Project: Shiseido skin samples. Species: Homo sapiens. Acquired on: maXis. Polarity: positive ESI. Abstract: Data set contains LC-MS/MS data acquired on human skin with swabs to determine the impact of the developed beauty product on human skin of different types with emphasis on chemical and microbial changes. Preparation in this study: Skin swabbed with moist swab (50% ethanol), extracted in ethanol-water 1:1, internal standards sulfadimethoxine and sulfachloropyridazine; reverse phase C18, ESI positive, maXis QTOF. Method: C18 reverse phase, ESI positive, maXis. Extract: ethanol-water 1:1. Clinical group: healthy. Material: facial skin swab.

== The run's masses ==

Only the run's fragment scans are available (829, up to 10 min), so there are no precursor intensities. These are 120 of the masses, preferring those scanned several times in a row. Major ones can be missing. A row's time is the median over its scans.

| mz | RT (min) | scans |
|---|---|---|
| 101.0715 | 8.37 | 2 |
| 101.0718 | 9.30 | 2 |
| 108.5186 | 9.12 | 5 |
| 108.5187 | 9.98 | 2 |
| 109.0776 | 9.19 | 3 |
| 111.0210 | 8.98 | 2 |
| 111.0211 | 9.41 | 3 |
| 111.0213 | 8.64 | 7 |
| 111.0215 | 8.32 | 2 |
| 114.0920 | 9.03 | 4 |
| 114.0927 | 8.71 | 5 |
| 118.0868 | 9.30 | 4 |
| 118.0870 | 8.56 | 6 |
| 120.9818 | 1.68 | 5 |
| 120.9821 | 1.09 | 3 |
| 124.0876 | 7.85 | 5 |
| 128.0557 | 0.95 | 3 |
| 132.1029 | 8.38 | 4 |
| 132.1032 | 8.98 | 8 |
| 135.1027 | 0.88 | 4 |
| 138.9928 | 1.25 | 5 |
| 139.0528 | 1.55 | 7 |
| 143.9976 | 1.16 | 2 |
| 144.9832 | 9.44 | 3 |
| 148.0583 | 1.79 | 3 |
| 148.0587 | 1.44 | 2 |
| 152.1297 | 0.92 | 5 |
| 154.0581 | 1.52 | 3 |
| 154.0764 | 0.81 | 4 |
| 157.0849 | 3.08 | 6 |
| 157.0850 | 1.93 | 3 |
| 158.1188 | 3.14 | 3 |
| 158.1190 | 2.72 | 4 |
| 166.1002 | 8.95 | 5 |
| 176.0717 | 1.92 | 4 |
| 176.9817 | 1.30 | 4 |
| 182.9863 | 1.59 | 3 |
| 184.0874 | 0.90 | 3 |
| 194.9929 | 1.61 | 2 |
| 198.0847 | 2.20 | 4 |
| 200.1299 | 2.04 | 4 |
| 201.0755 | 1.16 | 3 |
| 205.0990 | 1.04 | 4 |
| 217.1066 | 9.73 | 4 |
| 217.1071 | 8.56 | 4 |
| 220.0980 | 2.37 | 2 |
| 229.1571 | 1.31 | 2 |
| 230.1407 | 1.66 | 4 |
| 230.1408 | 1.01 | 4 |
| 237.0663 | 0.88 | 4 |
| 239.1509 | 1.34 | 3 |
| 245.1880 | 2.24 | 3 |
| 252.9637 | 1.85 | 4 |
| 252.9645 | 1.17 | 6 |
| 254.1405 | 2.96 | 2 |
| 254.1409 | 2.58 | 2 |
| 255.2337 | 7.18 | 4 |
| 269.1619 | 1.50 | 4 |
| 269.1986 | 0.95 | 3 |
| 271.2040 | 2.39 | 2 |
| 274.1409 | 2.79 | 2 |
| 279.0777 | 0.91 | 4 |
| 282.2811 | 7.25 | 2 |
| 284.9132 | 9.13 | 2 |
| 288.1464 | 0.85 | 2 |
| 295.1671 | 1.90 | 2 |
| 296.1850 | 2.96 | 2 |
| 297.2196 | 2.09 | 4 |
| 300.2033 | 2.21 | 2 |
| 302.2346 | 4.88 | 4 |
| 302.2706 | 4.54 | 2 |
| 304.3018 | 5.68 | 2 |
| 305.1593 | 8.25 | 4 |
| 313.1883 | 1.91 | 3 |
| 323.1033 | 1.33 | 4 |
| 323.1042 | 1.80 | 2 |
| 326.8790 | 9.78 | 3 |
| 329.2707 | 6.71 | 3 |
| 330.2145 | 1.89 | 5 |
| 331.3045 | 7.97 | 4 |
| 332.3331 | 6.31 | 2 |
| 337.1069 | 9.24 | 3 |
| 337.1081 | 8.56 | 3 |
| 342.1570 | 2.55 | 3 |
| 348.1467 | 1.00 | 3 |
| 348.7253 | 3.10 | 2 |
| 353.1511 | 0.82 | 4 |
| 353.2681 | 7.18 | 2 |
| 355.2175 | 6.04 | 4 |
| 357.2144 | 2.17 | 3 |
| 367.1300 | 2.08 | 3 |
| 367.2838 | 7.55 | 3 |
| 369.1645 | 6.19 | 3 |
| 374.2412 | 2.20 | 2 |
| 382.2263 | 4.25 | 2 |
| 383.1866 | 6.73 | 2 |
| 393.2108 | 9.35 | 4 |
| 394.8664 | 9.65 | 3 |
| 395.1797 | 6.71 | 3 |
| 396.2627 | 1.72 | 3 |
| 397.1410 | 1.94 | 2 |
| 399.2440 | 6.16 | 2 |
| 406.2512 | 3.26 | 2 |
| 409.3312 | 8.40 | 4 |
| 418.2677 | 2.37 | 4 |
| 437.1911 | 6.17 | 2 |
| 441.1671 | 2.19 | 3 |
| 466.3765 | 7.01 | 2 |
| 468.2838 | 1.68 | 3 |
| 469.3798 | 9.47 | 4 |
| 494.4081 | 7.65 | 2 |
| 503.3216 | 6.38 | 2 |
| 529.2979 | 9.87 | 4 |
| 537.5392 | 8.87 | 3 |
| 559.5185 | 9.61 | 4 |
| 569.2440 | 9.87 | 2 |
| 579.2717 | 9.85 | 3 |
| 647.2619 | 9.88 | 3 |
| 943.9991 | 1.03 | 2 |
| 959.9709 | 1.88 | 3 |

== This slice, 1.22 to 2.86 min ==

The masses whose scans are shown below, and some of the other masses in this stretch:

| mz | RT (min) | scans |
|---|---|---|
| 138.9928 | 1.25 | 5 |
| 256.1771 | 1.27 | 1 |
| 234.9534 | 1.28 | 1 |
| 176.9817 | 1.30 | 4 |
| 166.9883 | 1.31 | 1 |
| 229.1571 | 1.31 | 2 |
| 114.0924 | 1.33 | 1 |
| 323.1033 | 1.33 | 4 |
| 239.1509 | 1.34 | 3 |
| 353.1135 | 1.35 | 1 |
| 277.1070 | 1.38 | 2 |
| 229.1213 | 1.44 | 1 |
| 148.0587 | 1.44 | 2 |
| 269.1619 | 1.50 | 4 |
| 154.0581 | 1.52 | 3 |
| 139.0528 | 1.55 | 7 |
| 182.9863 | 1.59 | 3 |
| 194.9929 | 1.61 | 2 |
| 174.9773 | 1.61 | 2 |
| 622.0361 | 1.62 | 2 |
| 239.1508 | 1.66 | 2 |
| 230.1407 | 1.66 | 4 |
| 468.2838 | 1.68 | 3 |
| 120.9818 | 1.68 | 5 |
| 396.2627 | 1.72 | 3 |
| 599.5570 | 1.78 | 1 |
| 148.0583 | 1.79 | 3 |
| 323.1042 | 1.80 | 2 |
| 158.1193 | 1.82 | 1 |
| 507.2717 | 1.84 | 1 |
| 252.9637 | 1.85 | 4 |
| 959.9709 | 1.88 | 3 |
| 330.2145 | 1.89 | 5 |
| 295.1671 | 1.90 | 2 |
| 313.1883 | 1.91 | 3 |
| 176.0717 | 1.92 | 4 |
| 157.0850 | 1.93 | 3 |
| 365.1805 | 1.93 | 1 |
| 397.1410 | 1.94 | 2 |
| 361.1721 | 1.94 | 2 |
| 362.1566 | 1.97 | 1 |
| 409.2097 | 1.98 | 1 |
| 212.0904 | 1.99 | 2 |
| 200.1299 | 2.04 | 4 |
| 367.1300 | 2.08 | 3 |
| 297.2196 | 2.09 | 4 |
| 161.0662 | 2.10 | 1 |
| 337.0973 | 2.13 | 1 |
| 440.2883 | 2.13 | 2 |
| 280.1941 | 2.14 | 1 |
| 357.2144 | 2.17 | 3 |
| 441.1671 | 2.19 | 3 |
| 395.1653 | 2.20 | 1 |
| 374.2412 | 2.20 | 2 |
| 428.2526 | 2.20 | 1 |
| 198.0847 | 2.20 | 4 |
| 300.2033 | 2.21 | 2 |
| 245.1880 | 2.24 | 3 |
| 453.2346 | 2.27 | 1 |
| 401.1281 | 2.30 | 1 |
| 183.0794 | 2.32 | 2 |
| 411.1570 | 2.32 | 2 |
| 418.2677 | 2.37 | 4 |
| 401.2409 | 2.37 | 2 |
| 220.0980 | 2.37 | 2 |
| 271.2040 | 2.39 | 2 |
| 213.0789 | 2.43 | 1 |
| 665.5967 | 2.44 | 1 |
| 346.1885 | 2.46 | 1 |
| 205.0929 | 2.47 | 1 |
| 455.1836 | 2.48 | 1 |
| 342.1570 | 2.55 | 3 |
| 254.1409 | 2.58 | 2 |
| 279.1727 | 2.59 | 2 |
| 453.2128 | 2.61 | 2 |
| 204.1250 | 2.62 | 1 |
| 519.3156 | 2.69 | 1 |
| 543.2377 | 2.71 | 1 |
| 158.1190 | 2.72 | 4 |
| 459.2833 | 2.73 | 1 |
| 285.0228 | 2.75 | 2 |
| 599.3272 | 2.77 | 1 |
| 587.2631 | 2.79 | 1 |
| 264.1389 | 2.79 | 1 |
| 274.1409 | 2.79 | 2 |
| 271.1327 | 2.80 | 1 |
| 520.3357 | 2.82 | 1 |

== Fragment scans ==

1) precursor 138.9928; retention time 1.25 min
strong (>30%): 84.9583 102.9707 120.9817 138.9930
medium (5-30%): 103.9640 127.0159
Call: Probably not a sample metabolite as such: calcium adduct ion, CaCH7O5+. Estimated probability 0.79.

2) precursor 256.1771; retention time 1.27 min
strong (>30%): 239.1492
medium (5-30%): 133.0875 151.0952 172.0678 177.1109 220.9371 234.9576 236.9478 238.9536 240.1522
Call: Likely pentaethylene glycol, OCCOCCOCCOCCOCCO (C10H22O6, [M+NH4]+). This scan alone may not settle the call. Estimated probability 0.82.
Possible structures for C10H22O6 [M+NH4]+ (probability):
- 82% pentaethylene glycol, OCCOCCOCCOCCOCCO
- 18% not listed
Peaks:
- m/z 239.1492 C10H23O6+ (NH3 lost)
- m/z 177.1109 C8H17O4+ from *CCOCCOCCOCCO
- m/z 151.0952 C6H15O4+ from *OCCOCCOCCO
- m/z 133.0875 C6H13O3+ from *CCOCCOCCO

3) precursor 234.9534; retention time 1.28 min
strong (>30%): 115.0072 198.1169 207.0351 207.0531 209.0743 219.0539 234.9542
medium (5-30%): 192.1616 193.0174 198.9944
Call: Reads as inorganic or metal-containing ion. This scan alone may not settle the call. Estimated probability 0.54.

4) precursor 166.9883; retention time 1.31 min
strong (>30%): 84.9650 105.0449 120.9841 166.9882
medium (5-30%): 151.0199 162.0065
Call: Reads as inorganic or metal-containing ion. This scan alone may not settle the call. Estimated probability 0.68.

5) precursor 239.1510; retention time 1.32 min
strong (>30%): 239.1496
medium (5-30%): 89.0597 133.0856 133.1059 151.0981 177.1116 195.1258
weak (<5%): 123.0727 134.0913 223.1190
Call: Elutes with scan 2, and the two masses fit one molecule, C10H22O6, as [M+NH4]+ there and [M+H]+ here. Likely pentaethylene glycol, OCCOCCOCCOCCOCCO (C10H22O6, [M+H]+). Estimated probability 0.90. Class: Organooxygen compounds.
Possible structures for C10H22O6 [M+H]+ (probability):
- 90% pentaethylene glycol, OCCOCCOCCOCCOCCO
- 10% not listed
Peaks:
- m/z 239.1496 precursor
- m/z 223.1190 C9H19O6+ (CH4 lost)
- m/z 177.1116 C8H17O4+ from *CCOCCOCCOCCO
- m/z 151.0981 C6H15O4+ from *OCCOCCOCCO
- m/z 133.0856 C6H13O3+ from *CCOCCOCCO
- m/z 89.0597 C4H9O2+ from *CCOCCO

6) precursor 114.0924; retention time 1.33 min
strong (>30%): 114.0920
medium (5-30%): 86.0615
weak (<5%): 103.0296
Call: C6H12NO+; most likely C6H11NO as [M+H]+. No structure assigned. This scan alone may not settle the call. Estimated probability 0.81.
Peaks:
- m/z 114.0920 precursor
- m/z 86.0615 C4H8NO+ (C2H4 lost)

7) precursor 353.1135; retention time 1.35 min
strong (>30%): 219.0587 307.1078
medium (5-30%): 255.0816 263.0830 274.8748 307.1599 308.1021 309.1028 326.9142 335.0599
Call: Ion formula probably C19H17N2O5+. Estimated probability 0.51.
Peaks:
- m/z 307.1078 C18H15N2O3+ (CH2O2 lost)
- m/z 263.0830 C16H11N2O2+ (C3H6O3 lost)

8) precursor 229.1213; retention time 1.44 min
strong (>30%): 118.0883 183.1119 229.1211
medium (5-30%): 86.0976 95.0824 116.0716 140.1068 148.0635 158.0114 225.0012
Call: C10H17N2O4+; most likely C10H16N2O4 as [M+H]+. No structure assigned. Estimated probability 0.85. Class: Carboxylic acids and derivatives. This scan alone may not settle the call.
Possible structures for C10H16N2O4 [M+H]+ (probability):
- 28% Pyroglutamylvaline, CC(C)C(NC(=O)C1CCC(=O)N1)C(=O)O
- 10% 3-(3,6-dioxo-5-propan-2-ylpiperazin-2-yl)propanoic acid, CC(C)C1NC(=O)C(CCC(=O)O)NC1=O
- 62% not listed
Peaks:
- m/z 229.1211 precursor
- m/z 183.1119 C9H15N2O2+ (CH2O2 lost)
- m/z 140.1068 C8H14NO+ (C2H3NO3 lost)
- m/z 116.0716 C5H10NO2+
- m/z 86.0976 C5H12N+

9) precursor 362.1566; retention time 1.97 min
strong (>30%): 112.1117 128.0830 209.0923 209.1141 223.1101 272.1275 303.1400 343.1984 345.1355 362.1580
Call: Low-mass fragments fit 112.1117 C7H14N+.

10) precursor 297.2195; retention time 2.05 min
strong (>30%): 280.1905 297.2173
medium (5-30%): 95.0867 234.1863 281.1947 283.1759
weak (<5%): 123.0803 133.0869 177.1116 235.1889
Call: Likely NCC1CCC(C(=O)NCC2CCC(C(=O)O)CC2)CC1 (C16H28N2O3, [M+H]+). Estimated probability 0.72. Class: Carboxylic acids and derivatives.
Possible structures for C16H28N2O3 [M+H]+ (probability):
- 72% NCC1CCC(C(=O)NCC2CCC(C(=O)O)CC2)CC1
- 28% not listed
Peaks:
- m/z 297.2173 precursor
- m/z 280.1905 C16H26NO3+ (NH3 lost)
- m/z 234.1863 C15H24NO+ (CH5NO2 lost)
- m/z 95.0867 C7H11+

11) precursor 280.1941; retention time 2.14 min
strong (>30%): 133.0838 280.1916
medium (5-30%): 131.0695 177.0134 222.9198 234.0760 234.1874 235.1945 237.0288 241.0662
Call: Comes out with scan 10, and the two masses fit one molecule, C16H28N2O3, as [M+H]+ there and [M+H-NH3]+ here. That would make the ion C16H26NO3+.

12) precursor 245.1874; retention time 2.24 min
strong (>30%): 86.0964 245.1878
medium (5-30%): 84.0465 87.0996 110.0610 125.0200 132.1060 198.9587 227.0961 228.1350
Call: C12H25N2O3+; most likely C12H24N2O3 as [M+H]+. No structure assigned. Estimated probability 0.94. Class: Carboxylic acids and derivatives.
Possible structures for C12H24N2O3 [M+H]+ (probability):
- 22% Leucylleucine, CC(C)CC(N)C(=O)NC(CC(C)C)C(=O)O
- 9% H-Leu-Ile-OH, CCC(C)C(NC(=O)C(N)CC(C)C)C(=O)O
- 4% H-Ile-Leu-OH, CCC(C)C(N)C(=O)NC(CC(C)C)C(=O)O
- 3% 2-(2-aminohexanoylamino)-4-methylpentanoic acid, CCCCC(N)C(=O)NC(CC(C)C)C(=O)O
- 62% not listed
Peaks:
- m/z 245.1878 precursor
- m/z 110.0610 C6H8NO+
- m/z 86.0964 C5H12N+

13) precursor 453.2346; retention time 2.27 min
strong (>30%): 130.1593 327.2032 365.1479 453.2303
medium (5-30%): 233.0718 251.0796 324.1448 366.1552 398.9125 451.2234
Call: Low-mass fragments fit 130.1593 C8H20N+.

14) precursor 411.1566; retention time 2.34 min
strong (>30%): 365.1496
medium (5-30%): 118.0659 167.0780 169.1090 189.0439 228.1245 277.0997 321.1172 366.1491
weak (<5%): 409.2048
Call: Tentative formulas, best first: C22H23N2O6+, score 0.65; C19H27N2O6S+, score 0.14. Top candidate: [M+H]+ of C22H22N2O6. Assuming C22H23N2O6+: assigned ions: 365.1496 C21H21N2O4+, 277.0997 C17H13N2O2+, 118.0659 C8H8N+. Neutral losses: CH2O2 to 365.1496.

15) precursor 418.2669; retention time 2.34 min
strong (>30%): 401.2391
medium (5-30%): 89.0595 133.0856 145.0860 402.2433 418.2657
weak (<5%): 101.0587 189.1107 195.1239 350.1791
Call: C17H40NO10+; most likely C17H36O10 as [M+NH4]+. No structure assigned. Estimated probability 0.84. Class: Glycerolipids.
Possible structures for C17H36O10 [M+NH4]+ (probability):
- 6% OCCOCCOCCOCCOCC(O)COCCOCCOCCO (in silico)
- 5% OCCOCCOCCOCCOCCOCC(O)COCCOCCO (in silico)
- 89% not listed
Peaks:
- m/z 418.2657 precursor
- m/z 401.2391 C17H37O10+ (NH3 lost)
- m/z 195.1239 C8H19O5+
- m/z 145.0860 C7H13O3+
- m/z 133.0856 C6H13O3+
- m/z 89.0595 C4H9O2+

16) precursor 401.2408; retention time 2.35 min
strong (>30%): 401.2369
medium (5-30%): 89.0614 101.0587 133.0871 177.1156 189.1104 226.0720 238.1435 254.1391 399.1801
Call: Appears at about the same time as scan 15, and together they fit one molecule, C17H36O10, as [M+NH4]+ there and [M+H]+ here. That would make the ion C17H37O10+.

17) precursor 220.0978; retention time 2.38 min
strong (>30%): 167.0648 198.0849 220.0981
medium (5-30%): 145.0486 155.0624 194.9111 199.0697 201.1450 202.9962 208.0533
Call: Ion formula probably C12H14NO3+. This scan alone may not settle the call. Some main peaks are unassigned, so the spectrum may be mixed.

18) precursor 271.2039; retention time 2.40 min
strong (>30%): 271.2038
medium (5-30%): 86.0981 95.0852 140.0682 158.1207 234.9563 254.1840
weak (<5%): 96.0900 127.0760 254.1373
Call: Ion formula C14H27N2O3+; adduct and structure open. This scan alone may not settle the call.

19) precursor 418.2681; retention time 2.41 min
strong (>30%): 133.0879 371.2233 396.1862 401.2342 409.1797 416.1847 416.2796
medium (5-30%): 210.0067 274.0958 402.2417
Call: Ion formula probably C17H40NO10+. This scan alone may not settle the call. Some main peaks are unassigned, so the spectrum may be mixed.

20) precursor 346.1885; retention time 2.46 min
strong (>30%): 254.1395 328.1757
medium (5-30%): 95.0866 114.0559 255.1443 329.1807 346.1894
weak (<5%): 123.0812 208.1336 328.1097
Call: Tentative formulas, best first: C16H28NO7+, score 0.71. Top candidate: [M+H]+ of C16H27NO7. Assuming C16H28NO7+: peaks explained: 328.1757 C16H26NO6+, 254.1395 C13H20NO4+, 114.0559 C5H8NO2+, 95.0866 C7H11+. Neutral losses: H2O to 328.1757.

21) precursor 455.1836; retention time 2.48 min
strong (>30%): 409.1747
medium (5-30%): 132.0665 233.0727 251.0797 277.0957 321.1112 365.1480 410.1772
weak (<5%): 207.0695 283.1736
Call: Reads as metal adduct ion. Estimated probability 0.50.

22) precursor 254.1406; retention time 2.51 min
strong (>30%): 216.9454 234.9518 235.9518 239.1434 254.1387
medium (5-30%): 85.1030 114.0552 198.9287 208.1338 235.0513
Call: Ion formula probably C13H20NO4+. This scan alone may not settle the call. Some main peaks are unassigned, so the spectrum may be mixed.

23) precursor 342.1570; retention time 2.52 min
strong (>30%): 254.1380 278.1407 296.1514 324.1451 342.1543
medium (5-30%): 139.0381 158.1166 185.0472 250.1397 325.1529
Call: Tentative formulas, best first: C16H24NO7+, score 0.81. Top candidate: [M+H]+ of C16H23NO7. Assuming C16H24NO7+: fragments: 324.1451 C16H22NO6+, 296.1514 C15H22NO5+, 278.1407 C15H20NO4+, 254.1380 C13H20NO4+, 158.1166 C8H16NO2+, 139.0381 C7H7O3+. Neutral losses: H2O to 324.1451, CH2O2 to 296.1514, CH2O2 + H2O to 278.1407.

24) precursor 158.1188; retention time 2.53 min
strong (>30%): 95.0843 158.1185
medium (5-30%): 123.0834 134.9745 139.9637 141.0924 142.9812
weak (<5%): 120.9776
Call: Ion formula C8H16NO2+; adduct and structure open. This scan alone may not settle the call. Estimated probability 0.97.
Peaks:
- m/z 158.1185 precursor
- m/z 141.0924 C8H13O2+ (NH3 lost)
- m/z 95.0843 C7H11+ (CH5NO2 lost)

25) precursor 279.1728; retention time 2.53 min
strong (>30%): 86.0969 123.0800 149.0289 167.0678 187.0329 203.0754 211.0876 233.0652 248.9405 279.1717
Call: Ion formula probably C15H23N2O3+. This scan alone may not settle the call.

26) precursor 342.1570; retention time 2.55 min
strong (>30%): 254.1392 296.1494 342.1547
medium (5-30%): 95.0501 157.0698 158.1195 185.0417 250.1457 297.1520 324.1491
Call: Neutral losses: H2O to 324.1491, CH2O2 to 296.1494. Low-mass fragments fit 158.1195 C8H16NO2+.

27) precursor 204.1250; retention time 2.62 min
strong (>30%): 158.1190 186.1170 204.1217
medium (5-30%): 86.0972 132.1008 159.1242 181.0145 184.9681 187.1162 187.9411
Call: Ion formula C9H18NO4+; adduct and structure open. Estimated probability 0.96. Class: Carboxylic acids and derivatives. This scan alone may not settle the call.
Peaks:
- m/z 204.1217 precursor
- m/z 158.1190 C8H16NO2+ (CH2O2 lost)
- m/z 132.1008 C6H14NO2+ (C3H4O2 lost)
- m/z 86.0972 C5H12N+

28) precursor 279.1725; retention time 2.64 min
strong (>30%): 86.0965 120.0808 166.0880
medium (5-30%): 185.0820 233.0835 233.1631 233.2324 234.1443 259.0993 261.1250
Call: Likely H-Leu-Phe-OH, CC(C)CC(N)C(=O)NC(Cc1ccccc1)C(=O)O or a close isomer (C15H22N2O3, [M+H]+). Estimated probability 0.70. Class: Carboxylic acids and derivatives.
Possible structures for C15H22N2O3 [M+H]+ (probability):
- 50% H-Leu-Phe-OH, CC(C)CC(N)C(=O)NC(Cc1ccccc1)C(=O)O
- 6% H-Ile-Phe, CCC(C)C(N)C(=O)NC(Cc1ccccc1)C(=O)O
- 44% not listed
Peaks:
- m/z 233.1631 C14H21N2O+ (CH2O2 lost)
- m/z 166.0880 C9H12NO2+
- m/z 120.0808 C8H10N+
- m/z 86.0965 C5H12N+

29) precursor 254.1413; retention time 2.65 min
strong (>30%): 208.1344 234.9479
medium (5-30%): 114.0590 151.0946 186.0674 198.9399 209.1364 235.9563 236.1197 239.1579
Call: Neutral losses: CH2O2 to 208.1344.

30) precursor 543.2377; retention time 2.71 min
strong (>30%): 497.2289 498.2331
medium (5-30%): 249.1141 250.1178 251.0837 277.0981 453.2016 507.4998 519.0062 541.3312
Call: Tentative formulas, best first: C28H35N2O9+, score 0.11; C25H39N2O9S+, score 0.08. Neutral losses: CH2O2 to 497.2289.

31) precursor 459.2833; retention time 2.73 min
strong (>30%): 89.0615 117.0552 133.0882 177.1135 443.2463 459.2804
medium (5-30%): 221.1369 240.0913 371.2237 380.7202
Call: Likely decaethylene glycol, OCCOCCOCCOCCOCCOCCOCCOCCOCCOCCO (C20H42O11, [M+H]+).

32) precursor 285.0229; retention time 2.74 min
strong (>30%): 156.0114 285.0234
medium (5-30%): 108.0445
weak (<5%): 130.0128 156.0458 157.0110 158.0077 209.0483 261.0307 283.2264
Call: Likely Sulfachloropyridazine, Nc1ccc(S(=O)(=O)Nc2ccc(Cl)nn2)cc1 (C10H9ClN4O2S, [M+H]+). Estimated probability 0.88.
Possible structures for C10H9ClN4O2S [M+H]+ (probability):
- 88% Sulfachloropyridazine, Nc1ccc(S(=O)(=O)Nc2ccc(Cl)nn2)cc1
- 4% Sulfaclozine, Nc1ccc(S(=O)(=O)Nc2cncc(Cl)n2)cc1
- 8% not listed
Peaks:
- m/z 285.0234 precursor
- m/z 156.0114 C6H6NO2S+ from *S(=O)(=O)c1ccc(N)cc1
- m/z 108.0445 C6H6NO+

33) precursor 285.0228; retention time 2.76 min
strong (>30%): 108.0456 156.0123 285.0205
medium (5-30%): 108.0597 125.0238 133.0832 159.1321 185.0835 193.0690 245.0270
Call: [M+H]+ of C10H9ClN4O2S: Sulfachloropyridazine, Nc1ccc(S(=O)(=O)Nc2ccc(Cl)nn2)cc1, or an isomer much like it.

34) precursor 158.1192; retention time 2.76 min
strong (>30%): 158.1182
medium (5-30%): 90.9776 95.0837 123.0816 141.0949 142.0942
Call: Ion formula C8H16NO2+; adduct and structure open.

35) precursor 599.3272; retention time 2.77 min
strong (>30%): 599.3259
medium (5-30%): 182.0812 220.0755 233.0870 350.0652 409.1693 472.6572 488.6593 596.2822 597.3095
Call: Ion formula probably C25H52NaO14+. Another ion of the same compound would help confirm this.

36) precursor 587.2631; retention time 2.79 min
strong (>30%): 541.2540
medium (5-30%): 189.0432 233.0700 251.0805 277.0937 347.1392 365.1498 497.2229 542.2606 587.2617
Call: Tentative formulas, best first: C30H39N2O10+, score 0.22. Neutral losses: CH2O2 to 541.2540.

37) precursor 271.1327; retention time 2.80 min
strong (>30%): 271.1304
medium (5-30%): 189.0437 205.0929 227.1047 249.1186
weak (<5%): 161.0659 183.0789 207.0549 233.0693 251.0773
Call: Probably not a sample metabolite as such: calcium adduct ion, CaC11H23N2O3+. Estimated probability 0.57.

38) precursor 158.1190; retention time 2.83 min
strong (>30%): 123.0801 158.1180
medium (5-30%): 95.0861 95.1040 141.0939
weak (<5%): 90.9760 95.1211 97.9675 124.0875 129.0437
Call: Ion formula C8H16NO2+; adduct and structure open. Estimated probability 0.99.
Possible structures for C8H15NO2 [M+H]+ (probability):
- 20% tranexamic acid, NCC1CCC(C(=O)O)CC1
- 80% not listed
Peaks:
- m/z 158.1180 precursor
- m/z 123.0801 C8H11O+ (H2O + NH3 lost)
- m/z 95.0861 C7H11+ (CH5NO2 lost)

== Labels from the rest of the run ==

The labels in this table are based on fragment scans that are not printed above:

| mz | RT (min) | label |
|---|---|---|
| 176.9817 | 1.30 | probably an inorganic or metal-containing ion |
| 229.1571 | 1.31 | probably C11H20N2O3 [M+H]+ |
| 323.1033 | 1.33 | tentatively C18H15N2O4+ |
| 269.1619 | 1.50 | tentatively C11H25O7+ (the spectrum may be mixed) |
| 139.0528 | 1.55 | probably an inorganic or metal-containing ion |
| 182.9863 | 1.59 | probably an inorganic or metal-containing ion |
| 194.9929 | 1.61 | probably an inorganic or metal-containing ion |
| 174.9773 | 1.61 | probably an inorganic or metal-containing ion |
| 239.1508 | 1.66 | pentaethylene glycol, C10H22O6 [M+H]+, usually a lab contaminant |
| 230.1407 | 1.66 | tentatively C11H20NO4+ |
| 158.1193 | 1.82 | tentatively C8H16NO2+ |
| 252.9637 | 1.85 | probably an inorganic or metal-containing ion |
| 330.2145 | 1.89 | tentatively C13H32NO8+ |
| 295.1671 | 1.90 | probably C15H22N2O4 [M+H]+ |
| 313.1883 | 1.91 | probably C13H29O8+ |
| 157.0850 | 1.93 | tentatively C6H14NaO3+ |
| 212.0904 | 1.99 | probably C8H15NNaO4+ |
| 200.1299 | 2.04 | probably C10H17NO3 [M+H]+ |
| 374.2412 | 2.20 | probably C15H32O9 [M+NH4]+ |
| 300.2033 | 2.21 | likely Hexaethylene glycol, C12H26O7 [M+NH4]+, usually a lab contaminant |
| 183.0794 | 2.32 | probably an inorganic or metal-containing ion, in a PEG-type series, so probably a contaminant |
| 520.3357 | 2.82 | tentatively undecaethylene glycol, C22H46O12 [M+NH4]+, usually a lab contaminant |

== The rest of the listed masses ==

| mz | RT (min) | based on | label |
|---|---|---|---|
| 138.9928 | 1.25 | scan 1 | probably a calcium adduct ion |
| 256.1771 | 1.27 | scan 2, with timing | probably [M+NH4]+ of the molecule that gives 239.1509 (likely pentaethylene glycol), usually a lab contaminant |
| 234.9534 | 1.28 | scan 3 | probably an inorganic or metal-containing ion |
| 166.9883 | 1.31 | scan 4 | probably an inorganic or metal-containing ion |
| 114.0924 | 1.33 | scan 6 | probably C6H11NO [M+H]+ |
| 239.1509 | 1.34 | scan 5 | likely pentaethylene glycol, C10H22O6 [M+H]+, usually a lab contaminant |
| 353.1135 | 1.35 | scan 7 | tentatively C19H17N2O5+ |
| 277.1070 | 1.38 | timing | probably [M+K]+ of the molecule that gives 239.1509 (likely pentaethylene glycol), usually a lab contaminant |
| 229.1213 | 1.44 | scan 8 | probably C10H16N2O4 [M+H]+ |
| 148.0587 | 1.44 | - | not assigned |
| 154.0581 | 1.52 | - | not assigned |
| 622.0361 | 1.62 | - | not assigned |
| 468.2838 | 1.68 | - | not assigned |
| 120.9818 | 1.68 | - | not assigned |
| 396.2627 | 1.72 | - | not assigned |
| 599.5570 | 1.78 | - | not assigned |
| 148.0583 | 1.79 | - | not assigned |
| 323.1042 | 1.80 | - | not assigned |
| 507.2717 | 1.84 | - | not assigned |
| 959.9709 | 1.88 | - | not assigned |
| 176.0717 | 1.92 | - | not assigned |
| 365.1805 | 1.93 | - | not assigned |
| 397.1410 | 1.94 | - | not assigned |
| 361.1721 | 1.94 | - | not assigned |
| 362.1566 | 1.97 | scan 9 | not assigned |
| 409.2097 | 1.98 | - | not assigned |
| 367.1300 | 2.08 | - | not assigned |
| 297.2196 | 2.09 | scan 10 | likely NCC1CCC(C(=O)NCC2CCC(C(=O)O)CC2)CC1, C16H28N2O3 [M+H]+ |
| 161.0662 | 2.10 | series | probably an ethoxylated polymer, one of a series with steps of C2H4O |
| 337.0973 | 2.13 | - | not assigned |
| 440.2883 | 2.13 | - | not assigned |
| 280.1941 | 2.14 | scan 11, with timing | probably [M+H-NH3]+ of the molecule that gives 297.2196 (likely NCC1CCC(C(=O)NCC2CCC(C(=O)O)CC2)CC1) |
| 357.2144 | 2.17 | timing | probably [M+H]+ of the molecule that gives 374.2412 (C15H32O9) |
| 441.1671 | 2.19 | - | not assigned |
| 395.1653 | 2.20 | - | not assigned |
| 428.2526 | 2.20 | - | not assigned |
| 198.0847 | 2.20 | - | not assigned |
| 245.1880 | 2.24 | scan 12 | probably C12H24N2O3 [M+H]+ |
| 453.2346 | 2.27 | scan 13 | not assigned |
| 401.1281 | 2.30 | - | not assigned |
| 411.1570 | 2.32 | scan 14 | not assigned |
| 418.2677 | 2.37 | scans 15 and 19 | probably C17H36O10 [M+NH4]+ |
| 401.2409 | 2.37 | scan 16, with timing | probably [M+H]+ of the molecule that gives 418.2677 (C17H36O10) |
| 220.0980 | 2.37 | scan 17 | tentatively C12H14NO3+ (the spectrum may be mixed) |
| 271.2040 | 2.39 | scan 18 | probably C14H27N2O3+ |
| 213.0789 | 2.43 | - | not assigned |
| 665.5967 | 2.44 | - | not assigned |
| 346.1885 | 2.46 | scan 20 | not assigned |
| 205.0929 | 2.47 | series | probably an ethoxylated polymer, one of a series with steps of C2H4O |
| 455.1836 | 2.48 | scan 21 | probably a metal adduct ion |
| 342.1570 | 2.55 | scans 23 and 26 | not assigned |
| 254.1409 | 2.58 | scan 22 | tentatively C13H20NO4+ (the spectrum may be mixed) |
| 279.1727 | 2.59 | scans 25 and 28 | likely H-Leu-Phe-OH or an isomer, C15H22N2O3 [M+H]+ |
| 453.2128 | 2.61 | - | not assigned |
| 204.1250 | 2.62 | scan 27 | probably C9H18NO4+ |
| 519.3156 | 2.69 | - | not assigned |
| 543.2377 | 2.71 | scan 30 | not assigned |
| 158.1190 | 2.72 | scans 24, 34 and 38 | probably C8H16NO2+ |
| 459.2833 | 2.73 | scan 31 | likely decaethylene glycol, C20H42O11 [M+H]+, usually a lab contaminant |
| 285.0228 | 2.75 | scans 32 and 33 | likely Sulfachloropyridazine, C10H9ClN4O2S [M+H]+, often an added standard |
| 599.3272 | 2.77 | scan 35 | tentatively C25H52NaO14+ |
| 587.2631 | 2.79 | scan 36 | not assigned |
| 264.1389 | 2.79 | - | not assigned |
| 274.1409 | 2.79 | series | probably an ethoxylated polymer, one of a series with steps of C2H4O |
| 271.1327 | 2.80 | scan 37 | probably a calcium adduct ion, in a PEG-type series, so probably a contaminant |

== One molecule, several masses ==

- At 1.34 min, 3 masses probably come from one molecule, likely pentaethylene glycol (C10H22O6), usually a lab contaminant: 239.1509 [M+H]+, 256.1771 [M+NH4]+ and 277.1070 [M+K]+.
- At 2.09 min, 2 masses probably come from one molecule, likely NCC1CCC(C(=O)NCC2CCC(C(=O)O)CC2)CC1 (C16H28N2O3): 297.2196 [M+H]+ and 280.1941 [M+H-NH3]+.
- At 2.20 min, 2 masses probably come from one molecule, C15H32O9: 374.2412 [M+NH4]+ and 357.2144 [M+H]+.
- At 2.37 min, 2 masses probably come from one molecule, C17H36O10: 418.2677 [M+NH4]+ and 401.2409 [M+H]+.